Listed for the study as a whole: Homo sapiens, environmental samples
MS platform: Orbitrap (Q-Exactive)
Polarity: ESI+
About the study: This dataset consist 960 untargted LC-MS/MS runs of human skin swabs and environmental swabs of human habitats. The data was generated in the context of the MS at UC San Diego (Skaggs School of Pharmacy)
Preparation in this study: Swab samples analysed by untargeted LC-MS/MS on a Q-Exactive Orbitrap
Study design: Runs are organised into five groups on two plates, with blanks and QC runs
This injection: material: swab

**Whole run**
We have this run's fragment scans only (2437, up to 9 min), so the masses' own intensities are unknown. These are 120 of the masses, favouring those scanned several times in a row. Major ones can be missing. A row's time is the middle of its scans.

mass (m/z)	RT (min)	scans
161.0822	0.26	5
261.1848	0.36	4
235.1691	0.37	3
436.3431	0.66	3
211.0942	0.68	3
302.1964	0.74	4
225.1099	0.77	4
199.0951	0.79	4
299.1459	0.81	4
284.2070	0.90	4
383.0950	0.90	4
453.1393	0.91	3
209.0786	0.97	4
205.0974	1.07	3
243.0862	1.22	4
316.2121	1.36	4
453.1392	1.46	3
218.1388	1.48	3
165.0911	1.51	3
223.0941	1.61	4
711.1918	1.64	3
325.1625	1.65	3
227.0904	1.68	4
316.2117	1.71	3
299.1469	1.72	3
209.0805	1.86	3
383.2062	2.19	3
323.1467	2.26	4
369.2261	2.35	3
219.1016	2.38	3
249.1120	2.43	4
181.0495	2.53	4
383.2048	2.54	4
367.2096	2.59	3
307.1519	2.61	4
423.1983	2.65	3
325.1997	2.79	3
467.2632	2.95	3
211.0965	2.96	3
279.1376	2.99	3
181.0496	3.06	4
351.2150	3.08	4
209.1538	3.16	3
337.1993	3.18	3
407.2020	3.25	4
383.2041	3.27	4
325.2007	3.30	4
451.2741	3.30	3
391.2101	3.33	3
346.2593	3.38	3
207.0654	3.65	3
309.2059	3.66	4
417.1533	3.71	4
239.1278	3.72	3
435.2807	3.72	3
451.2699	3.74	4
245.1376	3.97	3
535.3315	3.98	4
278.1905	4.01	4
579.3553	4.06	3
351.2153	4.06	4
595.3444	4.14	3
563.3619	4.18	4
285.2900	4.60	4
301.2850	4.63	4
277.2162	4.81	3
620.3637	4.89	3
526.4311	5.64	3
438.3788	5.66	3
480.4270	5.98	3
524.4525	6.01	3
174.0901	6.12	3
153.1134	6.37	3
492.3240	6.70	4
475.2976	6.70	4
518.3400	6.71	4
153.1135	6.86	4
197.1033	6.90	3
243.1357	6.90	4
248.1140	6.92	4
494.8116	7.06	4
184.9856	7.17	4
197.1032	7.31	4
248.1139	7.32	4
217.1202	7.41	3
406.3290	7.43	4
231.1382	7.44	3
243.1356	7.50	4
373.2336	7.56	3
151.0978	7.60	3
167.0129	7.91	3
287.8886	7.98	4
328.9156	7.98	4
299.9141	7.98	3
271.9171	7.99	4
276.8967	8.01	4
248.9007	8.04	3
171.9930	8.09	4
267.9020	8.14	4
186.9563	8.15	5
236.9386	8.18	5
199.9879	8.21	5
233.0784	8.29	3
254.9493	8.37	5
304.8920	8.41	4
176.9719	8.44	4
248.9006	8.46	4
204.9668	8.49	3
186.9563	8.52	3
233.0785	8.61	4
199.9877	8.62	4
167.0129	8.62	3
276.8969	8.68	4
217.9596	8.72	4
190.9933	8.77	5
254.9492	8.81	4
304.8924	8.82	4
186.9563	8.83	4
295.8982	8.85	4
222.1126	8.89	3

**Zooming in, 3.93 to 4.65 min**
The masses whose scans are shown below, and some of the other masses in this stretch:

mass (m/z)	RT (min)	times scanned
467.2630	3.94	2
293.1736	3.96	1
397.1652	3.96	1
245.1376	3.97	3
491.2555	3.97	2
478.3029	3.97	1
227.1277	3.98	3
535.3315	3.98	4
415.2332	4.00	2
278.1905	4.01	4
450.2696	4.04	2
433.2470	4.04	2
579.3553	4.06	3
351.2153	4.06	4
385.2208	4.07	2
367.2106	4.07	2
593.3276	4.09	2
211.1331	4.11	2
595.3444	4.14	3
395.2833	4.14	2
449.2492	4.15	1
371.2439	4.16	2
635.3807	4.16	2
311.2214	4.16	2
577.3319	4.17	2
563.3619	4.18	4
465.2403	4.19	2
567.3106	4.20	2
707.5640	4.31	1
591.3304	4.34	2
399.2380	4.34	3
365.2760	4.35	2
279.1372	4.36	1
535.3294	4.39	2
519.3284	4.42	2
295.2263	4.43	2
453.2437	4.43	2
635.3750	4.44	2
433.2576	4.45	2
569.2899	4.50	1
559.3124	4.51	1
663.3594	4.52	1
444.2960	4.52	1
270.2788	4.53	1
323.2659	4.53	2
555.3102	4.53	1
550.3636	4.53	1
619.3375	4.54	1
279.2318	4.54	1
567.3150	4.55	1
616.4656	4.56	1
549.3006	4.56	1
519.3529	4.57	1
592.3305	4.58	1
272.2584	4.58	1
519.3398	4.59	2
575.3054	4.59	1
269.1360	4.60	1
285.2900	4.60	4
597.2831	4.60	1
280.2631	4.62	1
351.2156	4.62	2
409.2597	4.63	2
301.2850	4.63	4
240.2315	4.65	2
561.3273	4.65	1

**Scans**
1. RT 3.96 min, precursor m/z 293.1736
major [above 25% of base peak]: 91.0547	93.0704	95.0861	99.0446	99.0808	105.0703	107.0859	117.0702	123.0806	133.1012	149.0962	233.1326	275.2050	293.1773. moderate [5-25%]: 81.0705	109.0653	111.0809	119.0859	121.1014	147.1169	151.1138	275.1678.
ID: Losses from the precursor: C6H10O4 to 147.1169. By mass alone: 149.0962 C10H13O+, 147.1169 C11H15+, 133.1012 C10H13+, 123.0806 C8H11O+, 121.1014 C9H13+, 119.0859 C9H11+, 117.0702 C9H9+, 111.0809 C7H11O+, 109.0653 C7H9O+, 107.0859 C8H11+, 105.0703 C8H9+, 99.0808 C6H11O+, 99.0446 C5H7O2+, 95.0861 C7H11+, 93.0704 C7H9+, 91.0547 C7H7+, 81.0705 C6H9+. Often a marker: 91.0547 (benzyl or tropylium); isomers are possible.

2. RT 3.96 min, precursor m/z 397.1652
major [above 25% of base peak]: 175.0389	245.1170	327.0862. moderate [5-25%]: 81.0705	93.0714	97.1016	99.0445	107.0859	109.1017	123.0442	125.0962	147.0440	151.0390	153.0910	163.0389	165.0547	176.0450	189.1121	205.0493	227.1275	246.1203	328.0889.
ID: Ion formula probably C23H25O6+.
Assigned peaks: m/z 81.0705 C6H9+; m/z 97.1016 C7H13+; m/z 99.0445 C5H7O2+; m/z 107.0859 C8H11+; m/z 109.1017 C8H13+; m/z 123.0442 C7H7O2+; m/z 125.0962 C8H13O+; m/z 147.0440 C9H7O2+; m/z 151.0390 C8H7O3+; m/z 153.0910 C9H13O2+; m/z 163.0389 C9H7O3+; m/z 165.0547 C9H9O3+; m/z 175.0389 C10H7O3+; m/z 189.1121 C9H17O4+; m/z 205.0493 C11H9O4+; m/z 227.1275 C12H19O4+; m/z 245.1170 C15H17O3+; m/z 327.0862 C18H15O6+ (loss of C5H10)

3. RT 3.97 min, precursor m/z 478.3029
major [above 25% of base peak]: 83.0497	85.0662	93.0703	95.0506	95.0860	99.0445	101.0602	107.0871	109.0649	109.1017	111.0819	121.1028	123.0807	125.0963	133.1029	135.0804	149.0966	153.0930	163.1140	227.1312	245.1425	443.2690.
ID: Ion formula probably C23H44NO9+.

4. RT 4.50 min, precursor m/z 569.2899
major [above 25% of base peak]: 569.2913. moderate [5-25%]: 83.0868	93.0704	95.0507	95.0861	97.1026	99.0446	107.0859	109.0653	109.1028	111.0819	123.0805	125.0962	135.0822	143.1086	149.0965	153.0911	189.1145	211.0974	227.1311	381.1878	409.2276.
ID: By mass alone: 149.0965 C10H13O+, 125.0962 C8H13O+, 123.0805 C8H11O+, 109.0653 C7H9O+, 107.0859 C8H11+, 99.0446 C5H7O2+, 95.0861 C7H11+, 93.0704 C7H9+.

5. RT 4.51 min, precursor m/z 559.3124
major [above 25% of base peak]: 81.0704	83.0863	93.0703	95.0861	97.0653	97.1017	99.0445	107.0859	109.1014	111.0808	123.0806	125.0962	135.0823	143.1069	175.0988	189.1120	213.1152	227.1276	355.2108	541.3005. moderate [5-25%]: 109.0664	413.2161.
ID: By mass alone: 143.1069 C8H15O2+, 125.0962 C8H13O+, 123.0806 C8H11O+, 111.0808 C7H11O+, 109.1014 C8H13+, 107.0859 C8H11+, 99.0445 C5H7O2+, 97.1017 C7H13+, 97.0653 C6H9O+, 95.0861 C7H11+, 93.0703 C7H9+, 81.0704 C6H9+. Candidate ion formulas, none certain: C29H43N4O7+, score 0.24.

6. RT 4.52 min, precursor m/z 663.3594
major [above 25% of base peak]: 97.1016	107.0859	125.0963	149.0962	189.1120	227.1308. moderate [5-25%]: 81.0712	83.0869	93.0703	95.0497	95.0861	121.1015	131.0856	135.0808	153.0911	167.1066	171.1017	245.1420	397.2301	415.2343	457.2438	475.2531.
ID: Likely formula C32H54O14 ([M+H]+, ion C32H55O14+).
Assigned peaks: m/z 93.0703 C7H9+; m/z 95.0497 C6H7O+; m/z 95.0861 C7H11+; m/z 97.1016 C7H13+; m/z 107.0859 C8H11+; m/z 121.1015 C9H13+; m/z 125.0963 C8H13O+; m/z 131.0856 C10H11+; m/z 135.0808 C9H11O+; m/z 149.0962 C10H13O+; m/z 153.0911 C9H13O2+; m/z 167.1066 C10H15O2+; m/z 171.1017 C9H15O3+; m/z 189.1120 C9H17O4+; m/z 415.2343 C21H35O8+; m/z 457.2438 C23H37O9+; m/z 475.2531 C23H39O10+

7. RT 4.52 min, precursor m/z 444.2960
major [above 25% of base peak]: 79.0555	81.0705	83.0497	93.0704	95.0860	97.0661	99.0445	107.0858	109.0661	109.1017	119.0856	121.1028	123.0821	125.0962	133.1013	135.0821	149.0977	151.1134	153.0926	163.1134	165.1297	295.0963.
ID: Composition C23H42NO7+; not identified further.

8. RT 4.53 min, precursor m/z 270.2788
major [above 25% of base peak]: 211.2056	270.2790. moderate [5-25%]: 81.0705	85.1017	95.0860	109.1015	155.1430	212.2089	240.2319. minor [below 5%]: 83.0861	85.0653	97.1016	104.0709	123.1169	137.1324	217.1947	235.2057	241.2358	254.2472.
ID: Likely formula C17H36NO ([M]+, ion C17H36NO+).
Chance of each structure for C17H36NO [M]+: trimethyl(5-oxotetradecyl)azanium, CCCCCCCCCC(=O)CCCC[N+](C)(C)C: 49%; something else: 51%
Assigned peaks: m/z 81.0705 C6H9+; m/z 85.0653 C5H9O+; m/z 85.1017 C6H13+; m/z 95.0860 C7H11+; m/z 109.1015 C8H13+; m/z 155.1430 C10H19O+; m/z 211.2056 C14H27O+ (loss of C3H9N); m/z 240.2319 C15H30NO+ (loss of C2H6); m/z 270.2790 precursor

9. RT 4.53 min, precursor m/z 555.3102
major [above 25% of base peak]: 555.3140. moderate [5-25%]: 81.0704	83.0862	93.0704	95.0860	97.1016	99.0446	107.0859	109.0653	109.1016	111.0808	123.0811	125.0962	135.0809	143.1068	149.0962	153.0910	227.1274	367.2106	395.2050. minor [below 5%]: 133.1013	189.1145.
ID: By mass alone: 149.0962 C10H13O+, 143.1068 C8H15O2+, 135.0809 C9H11O+, 133.1013 C10H13+, 125.0962 C8H13O+, 123.0811 C8H11O+, 111.0808 C7H11O+, 109.1016 C8H13+, 109.0653 C7H9O+, 107.0859 C8H11+, 99.0446 C5H7O2+, 97.1016 C7H13+, 95.0860 C7H11+, 93.0704 C7H9+, 83.0862 C6H11+, 81.0704 C6H9+. Candidate ion formulas, none certain: C28H47N2O7S+, score 0.25.

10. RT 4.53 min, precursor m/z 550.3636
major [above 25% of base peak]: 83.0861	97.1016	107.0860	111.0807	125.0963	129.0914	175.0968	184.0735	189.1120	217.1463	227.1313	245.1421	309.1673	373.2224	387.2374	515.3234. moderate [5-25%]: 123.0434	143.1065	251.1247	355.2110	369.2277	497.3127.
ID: By mass alone: 143.1065 C8H15O2+, 129.0914 C7H13O2+, 125.0963 C8H13O+, 111.0807 C7H11O+, 107.0860 C8H11+, 97.1016 C7H13+, 83.0861 C6H11+.

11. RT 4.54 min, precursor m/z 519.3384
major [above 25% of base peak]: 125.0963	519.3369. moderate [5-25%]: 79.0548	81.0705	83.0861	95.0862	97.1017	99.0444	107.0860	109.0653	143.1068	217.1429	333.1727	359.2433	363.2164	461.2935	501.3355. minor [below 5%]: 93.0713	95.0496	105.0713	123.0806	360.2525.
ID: By mass alone: 143.1068 C8H15O2+, 125.0963 C8H13O+, 123.0806 C8H11O+, 109.0653 C7H9O+, 107.0860 C8H11+, 99.0444 C5H7O2+, 97.1017 C7H13+, 95.0862 C7H11+, 95.0496 C6H7O+, 83.0861 C6H11+, 81.0705 C6H9+, 79.0548 C6H7+.

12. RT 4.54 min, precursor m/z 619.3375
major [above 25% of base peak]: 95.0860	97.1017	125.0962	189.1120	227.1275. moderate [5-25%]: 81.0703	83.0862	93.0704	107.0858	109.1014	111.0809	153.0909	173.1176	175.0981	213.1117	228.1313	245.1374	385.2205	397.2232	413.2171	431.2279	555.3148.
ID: By mass alone: 173.1176 C9H17O3+, 125.0962 C8H13O+, 111.0809 C7H11O+, 109.1014 C8H13+, 107.0858 C8H11+, 97.1017 C7H13+, 95.0860 C7H11+, 93.0704 C7H9+, 83.0862 C6H11+, 81.0703 C6H9+.

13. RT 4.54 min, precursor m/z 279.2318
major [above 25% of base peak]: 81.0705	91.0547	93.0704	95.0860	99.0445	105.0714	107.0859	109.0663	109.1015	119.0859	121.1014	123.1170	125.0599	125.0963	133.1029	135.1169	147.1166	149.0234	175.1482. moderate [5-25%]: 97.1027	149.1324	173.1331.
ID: Candidate ion formulas, none certain: C18H31O2+, score 0.91. Assuming C18H31O2+: peaks explained: 175.1482 C13H19+, 149.1324 C11H17+, 147.1166 C11H15+, 135.1169 C10H15+, 125.0963 C8H13O+, 125.0599 C7H9O2+, 123.1170 C9H15+, 121.1014 C9H13+, 119.0859 C9H11+, 109.1015 C8H13+, 107.0859 C8H11+, 99.0445 C5H7O2+, 95.0860 C7H11+, 93.0704 C7H9+, 91.0547 C7H7+, 81.0705 C6H9+.

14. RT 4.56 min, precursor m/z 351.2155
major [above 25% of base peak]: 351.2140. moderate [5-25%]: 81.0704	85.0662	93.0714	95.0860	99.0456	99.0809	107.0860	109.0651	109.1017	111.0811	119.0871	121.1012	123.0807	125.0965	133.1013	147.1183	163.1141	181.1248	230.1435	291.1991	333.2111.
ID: Ion formula probably C18H32NaO5+.

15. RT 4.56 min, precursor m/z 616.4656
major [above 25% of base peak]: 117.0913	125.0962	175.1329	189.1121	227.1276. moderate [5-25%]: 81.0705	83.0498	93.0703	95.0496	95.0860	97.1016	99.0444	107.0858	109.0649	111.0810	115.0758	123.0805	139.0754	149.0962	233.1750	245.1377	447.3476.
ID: By mass alone: 149.0962 C10H13O+, 125.0962 C8H13O+, 123.0805 C8H11O+, 117.0913 C6H13O2+, 115.0758 C6H11O2+, 111.0810 C7H11O+, 109.0649 C7H9O+, 107.0858 C8H11+, 99.0444 C5H7O2+, 97.1016 C7H13+, 95.0860 C7H11+, 95.0496 C6H7O+, 93.0703 C7H9+, 83.0498 C5H7O+, 81.0705 C6H9+.

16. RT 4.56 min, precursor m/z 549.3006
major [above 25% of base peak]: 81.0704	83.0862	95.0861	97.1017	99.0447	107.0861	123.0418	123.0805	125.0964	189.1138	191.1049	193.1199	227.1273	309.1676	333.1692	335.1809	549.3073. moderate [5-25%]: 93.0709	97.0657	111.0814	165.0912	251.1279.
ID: By mass alone: 125.0964 C8H13O+, 123.0805 C8H11O+, 107.0861 C8H11+, 99.0447 C5H7O2+, 97.1017 C7H13+, 95.0861 C7H11+, 83.0862 C6H11+, 81.0704 C6H9+.

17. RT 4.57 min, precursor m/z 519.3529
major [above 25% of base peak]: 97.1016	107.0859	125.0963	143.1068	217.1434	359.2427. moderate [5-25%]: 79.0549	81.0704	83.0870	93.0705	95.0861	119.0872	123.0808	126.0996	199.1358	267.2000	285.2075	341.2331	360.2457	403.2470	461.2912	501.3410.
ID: Ion formula probably C27H51O9+.
Assigned peaks: m/z 79.0549 C6H7+; m/z 81.0704 C6H9+; m/z 93.0705 C7H9+; m/z 95.0861 C7H11+; m/z 97.1016 C7H13+; m/z 107.0859 C8H11+; m/z 123.0808 C8H11O+; m/z 125.0963 C8H13O+; m/z 143.1068 C8H15O2+; m/z 217.1434 C11H21O4+; m/z 285.2075 C16H29O4+; m/z 341.2331 C19H33O5+; m/z 359.2427 C19H35O6+; m/z 403.2470 C24H35O5+

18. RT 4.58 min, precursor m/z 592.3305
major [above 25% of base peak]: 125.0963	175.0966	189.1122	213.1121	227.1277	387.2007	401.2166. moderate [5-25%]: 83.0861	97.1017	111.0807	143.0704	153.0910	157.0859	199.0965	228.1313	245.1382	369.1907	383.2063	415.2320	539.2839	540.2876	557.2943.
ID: Ion formula probably C28H50NO12+.
Assigned peaks: m/z 83.0861 C6H11+; m/z 97.1017 C7H13+; m/z 111.0807 C7H11O+; m/z 125.0963 C8H13O+; m/z 143.0704 C7H11O3+; m/z 153.0910 C9H13O2+; m/z 157.0859 C8H13O3+; m/z 175.0966 C8H15O4+; m/z 189.1122 C9H17O4+; m/z 199.0965 C10H15O4+; m/z 213.1121 C11H17O4+; m/z 227.1277 C12H19O4+; m/z 245.1382 C12H21O5+; m/z 369.1907 C19H29O7+; m/z 383.2063 C20H31O7+; m/z 387.2007 C19H31O8+; m/z 401.2166 C20H33O8+; m/z 415.2320 C21H35O8+; m/z 539.2839 C28H43O10+ (loss of 2 H2O + NH3)

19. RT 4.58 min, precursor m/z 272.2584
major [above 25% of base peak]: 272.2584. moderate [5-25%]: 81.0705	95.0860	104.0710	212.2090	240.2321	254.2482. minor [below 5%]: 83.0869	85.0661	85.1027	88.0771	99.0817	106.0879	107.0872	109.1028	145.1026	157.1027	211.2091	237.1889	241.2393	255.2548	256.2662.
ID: Ion formula probably C16H34NO2+.
Assigned peaks: m/z 81.0705 C6H9+; m/z 95.0860 C7H11+; m/z 104.0710 C4H10NO2+; m/z 240.2321 C15H30NO+ (loss of CH4O); m/z 254.2482 C16H32NO+ (loss of H2O); m/z 272.2584 precursor

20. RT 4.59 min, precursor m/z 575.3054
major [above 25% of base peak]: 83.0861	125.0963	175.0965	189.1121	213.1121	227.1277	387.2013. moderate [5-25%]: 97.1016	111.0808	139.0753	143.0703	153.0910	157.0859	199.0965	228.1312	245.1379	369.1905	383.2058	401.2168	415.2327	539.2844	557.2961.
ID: Ion formula probably C28H47O12+.
Assigned peaks: m/z 83.0861 C6H11+; m/z 97.1016 C7H13+; m/z 111.0808 C7H11O+; m/z 125.0963 C8H13O+; m/z 139.0753 C8H11O2+; m/z 143.0703 C7H11O3+; m/z 153.0910 C9H13O2+; m/z 157.0859 C8H13O3+; m/z 175.0965 C8H15O4+; m/z 189.1121 C9H17O4+; m/z 199.0965 C10H15O4+; m/z 213.1121 C11H17O4+; m/z 227.1277 C12H19O4+; m/z 245.1379 C12H21O5+; m/z 369.1905 C19H29O7+; m/z 383.2058 C20H31O7+; m/z 387.2013 C19H31O8+; m/z 401.2168 C20H33O8+; m/z 415.2327 C21H35O8+; m/z 539.2844 C28H43O10+ (loss of 2 H2O); m/z 557.2961 C28H45O11+ (loss of H2O)

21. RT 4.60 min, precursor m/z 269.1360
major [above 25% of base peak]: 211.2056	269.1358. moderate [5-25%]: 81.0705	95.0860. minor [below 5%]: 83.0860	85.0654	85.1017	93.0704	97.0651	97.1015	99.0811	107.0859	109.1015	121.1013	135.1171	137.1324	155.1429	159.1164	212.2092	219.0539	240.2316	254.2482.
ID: Ion formula probably C12H22NaO5+. Another ion of the same compound would help confirm this.

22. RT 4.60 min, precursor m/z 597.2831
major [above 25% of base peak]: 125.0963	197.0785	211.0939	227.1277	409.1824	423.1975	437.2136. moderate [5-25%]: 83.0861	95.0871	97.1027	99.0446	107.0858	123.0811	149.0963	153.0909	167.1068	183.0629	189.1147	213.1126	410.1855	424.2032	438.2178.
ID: By mass alone: 149.0963 C10H13O+, 125.0963 C8H13O+, 123.0811 C8H11O+, 107.0858 C8H11+, 99.0446 C5H7O2+, 83.0861 C6H11+.

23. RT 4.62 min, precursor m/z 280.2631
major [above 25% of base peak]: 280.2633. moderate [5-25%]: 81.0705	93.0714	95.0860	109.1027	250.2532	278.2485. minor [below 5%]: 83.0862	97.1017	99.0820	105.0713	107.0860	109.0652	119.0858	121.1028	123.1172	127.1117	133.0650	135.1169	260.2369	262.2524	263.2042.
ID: Composition C18H34NO+; not identified further.

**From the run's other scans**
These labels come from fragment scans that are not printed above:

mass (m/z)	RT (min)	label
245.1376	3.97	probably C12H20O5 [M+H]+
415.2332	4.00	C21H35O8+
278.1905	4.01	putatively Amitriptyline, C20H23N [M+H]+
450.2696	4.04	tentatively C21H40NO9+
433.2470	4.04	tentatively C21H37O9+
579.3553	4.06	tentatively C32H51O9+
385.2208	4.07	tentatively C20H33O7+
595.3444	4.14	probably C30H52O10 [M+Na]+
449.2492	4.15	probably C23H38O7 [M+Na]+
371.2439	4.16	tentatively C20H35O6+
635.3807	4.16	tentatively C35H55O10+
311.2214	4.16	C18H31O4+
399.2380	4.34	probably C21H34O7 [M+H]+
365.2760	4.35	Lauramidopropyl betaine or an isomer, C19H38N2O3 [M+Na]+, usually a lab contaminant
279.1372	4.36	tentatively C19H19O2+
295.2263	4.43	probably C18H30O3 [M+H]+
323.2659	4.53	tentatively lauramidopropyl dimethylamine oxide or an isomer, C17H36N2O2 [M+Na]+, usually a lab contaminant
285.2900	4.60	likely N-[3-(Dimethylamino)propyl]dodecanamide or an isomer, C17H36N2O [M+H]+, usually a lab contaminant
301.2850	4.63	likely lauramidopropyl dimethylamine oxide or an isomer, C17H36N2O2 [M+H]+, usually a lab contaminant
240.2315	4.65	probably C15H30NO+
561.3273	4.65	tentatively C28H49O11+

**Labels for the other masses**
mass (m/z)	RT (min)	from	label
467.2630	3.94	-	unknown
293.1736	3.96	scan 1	unknown
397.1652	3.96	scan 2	tentatively C23H25O6+
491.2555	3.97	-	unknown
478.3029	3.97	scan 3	tentatively C23H44NO9+
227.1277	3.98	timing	probably [M+H-H2O]+ of the molecule that gives 245.1376 (C12H20O5)
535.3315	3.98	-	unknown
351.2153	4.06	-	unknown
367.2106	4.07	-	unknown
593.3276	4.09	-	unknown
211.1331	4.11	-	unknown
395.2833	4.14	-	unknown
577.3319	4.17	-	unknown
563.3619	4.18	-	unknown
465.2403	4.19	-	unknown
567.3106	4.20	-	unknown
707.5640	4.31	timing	probably [2M+Na]+ of the molecule that gives 365.2760 (Lauramidopropyl betaine or an isomer), usually a lab contaminant
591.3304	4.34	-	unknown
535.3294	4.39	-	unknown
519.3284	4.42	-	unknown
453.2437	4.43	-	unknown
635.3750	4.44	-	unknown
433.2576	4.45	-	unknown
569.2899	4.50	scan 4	unknown
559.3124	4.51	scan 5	unknown
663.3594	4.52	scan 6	probably C32H54O14 [M+H]+
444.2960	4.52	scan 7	probably C23H42NO7+
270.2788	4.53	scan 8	probably C17H36NO [M]+
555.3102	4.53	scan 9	unknown
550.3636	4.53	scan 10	unknown
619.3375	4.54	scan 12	unknown
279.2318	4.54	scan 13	unknown
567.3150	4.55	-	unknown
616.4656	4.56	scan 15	unknown
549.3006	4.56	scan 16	unknown
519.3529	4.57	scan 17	tentatively C27H51O9+
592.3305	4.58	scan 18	tentatively C28H50NO12+
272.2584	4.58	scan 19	tentatively C16H34NO2+
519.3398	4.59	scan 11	unknown
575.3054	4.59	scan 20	tentatively C28H47O12+
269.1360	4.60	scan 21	tentatively C12H22NaO5+
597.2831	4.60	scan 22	unknown
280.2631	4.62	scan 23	probably C18H34NO+
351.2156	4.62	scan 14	tentatively C18H32NaO5+
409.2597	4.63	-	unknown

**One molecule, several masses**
- At 3.97 min, 2 masses probably come from one molecule, C12H20O5: 245.1376 [M+H]+ and 227.1277 [M+H-H2O]+.
- At 4.35 min, 2 masses probably come from one molecule, Lauramidopropyl betaine or an isomer (C19H38N2O3), usually a lab contaminant: 365.2760 [M+Na]+ and 707.5640 [2M+Na]+.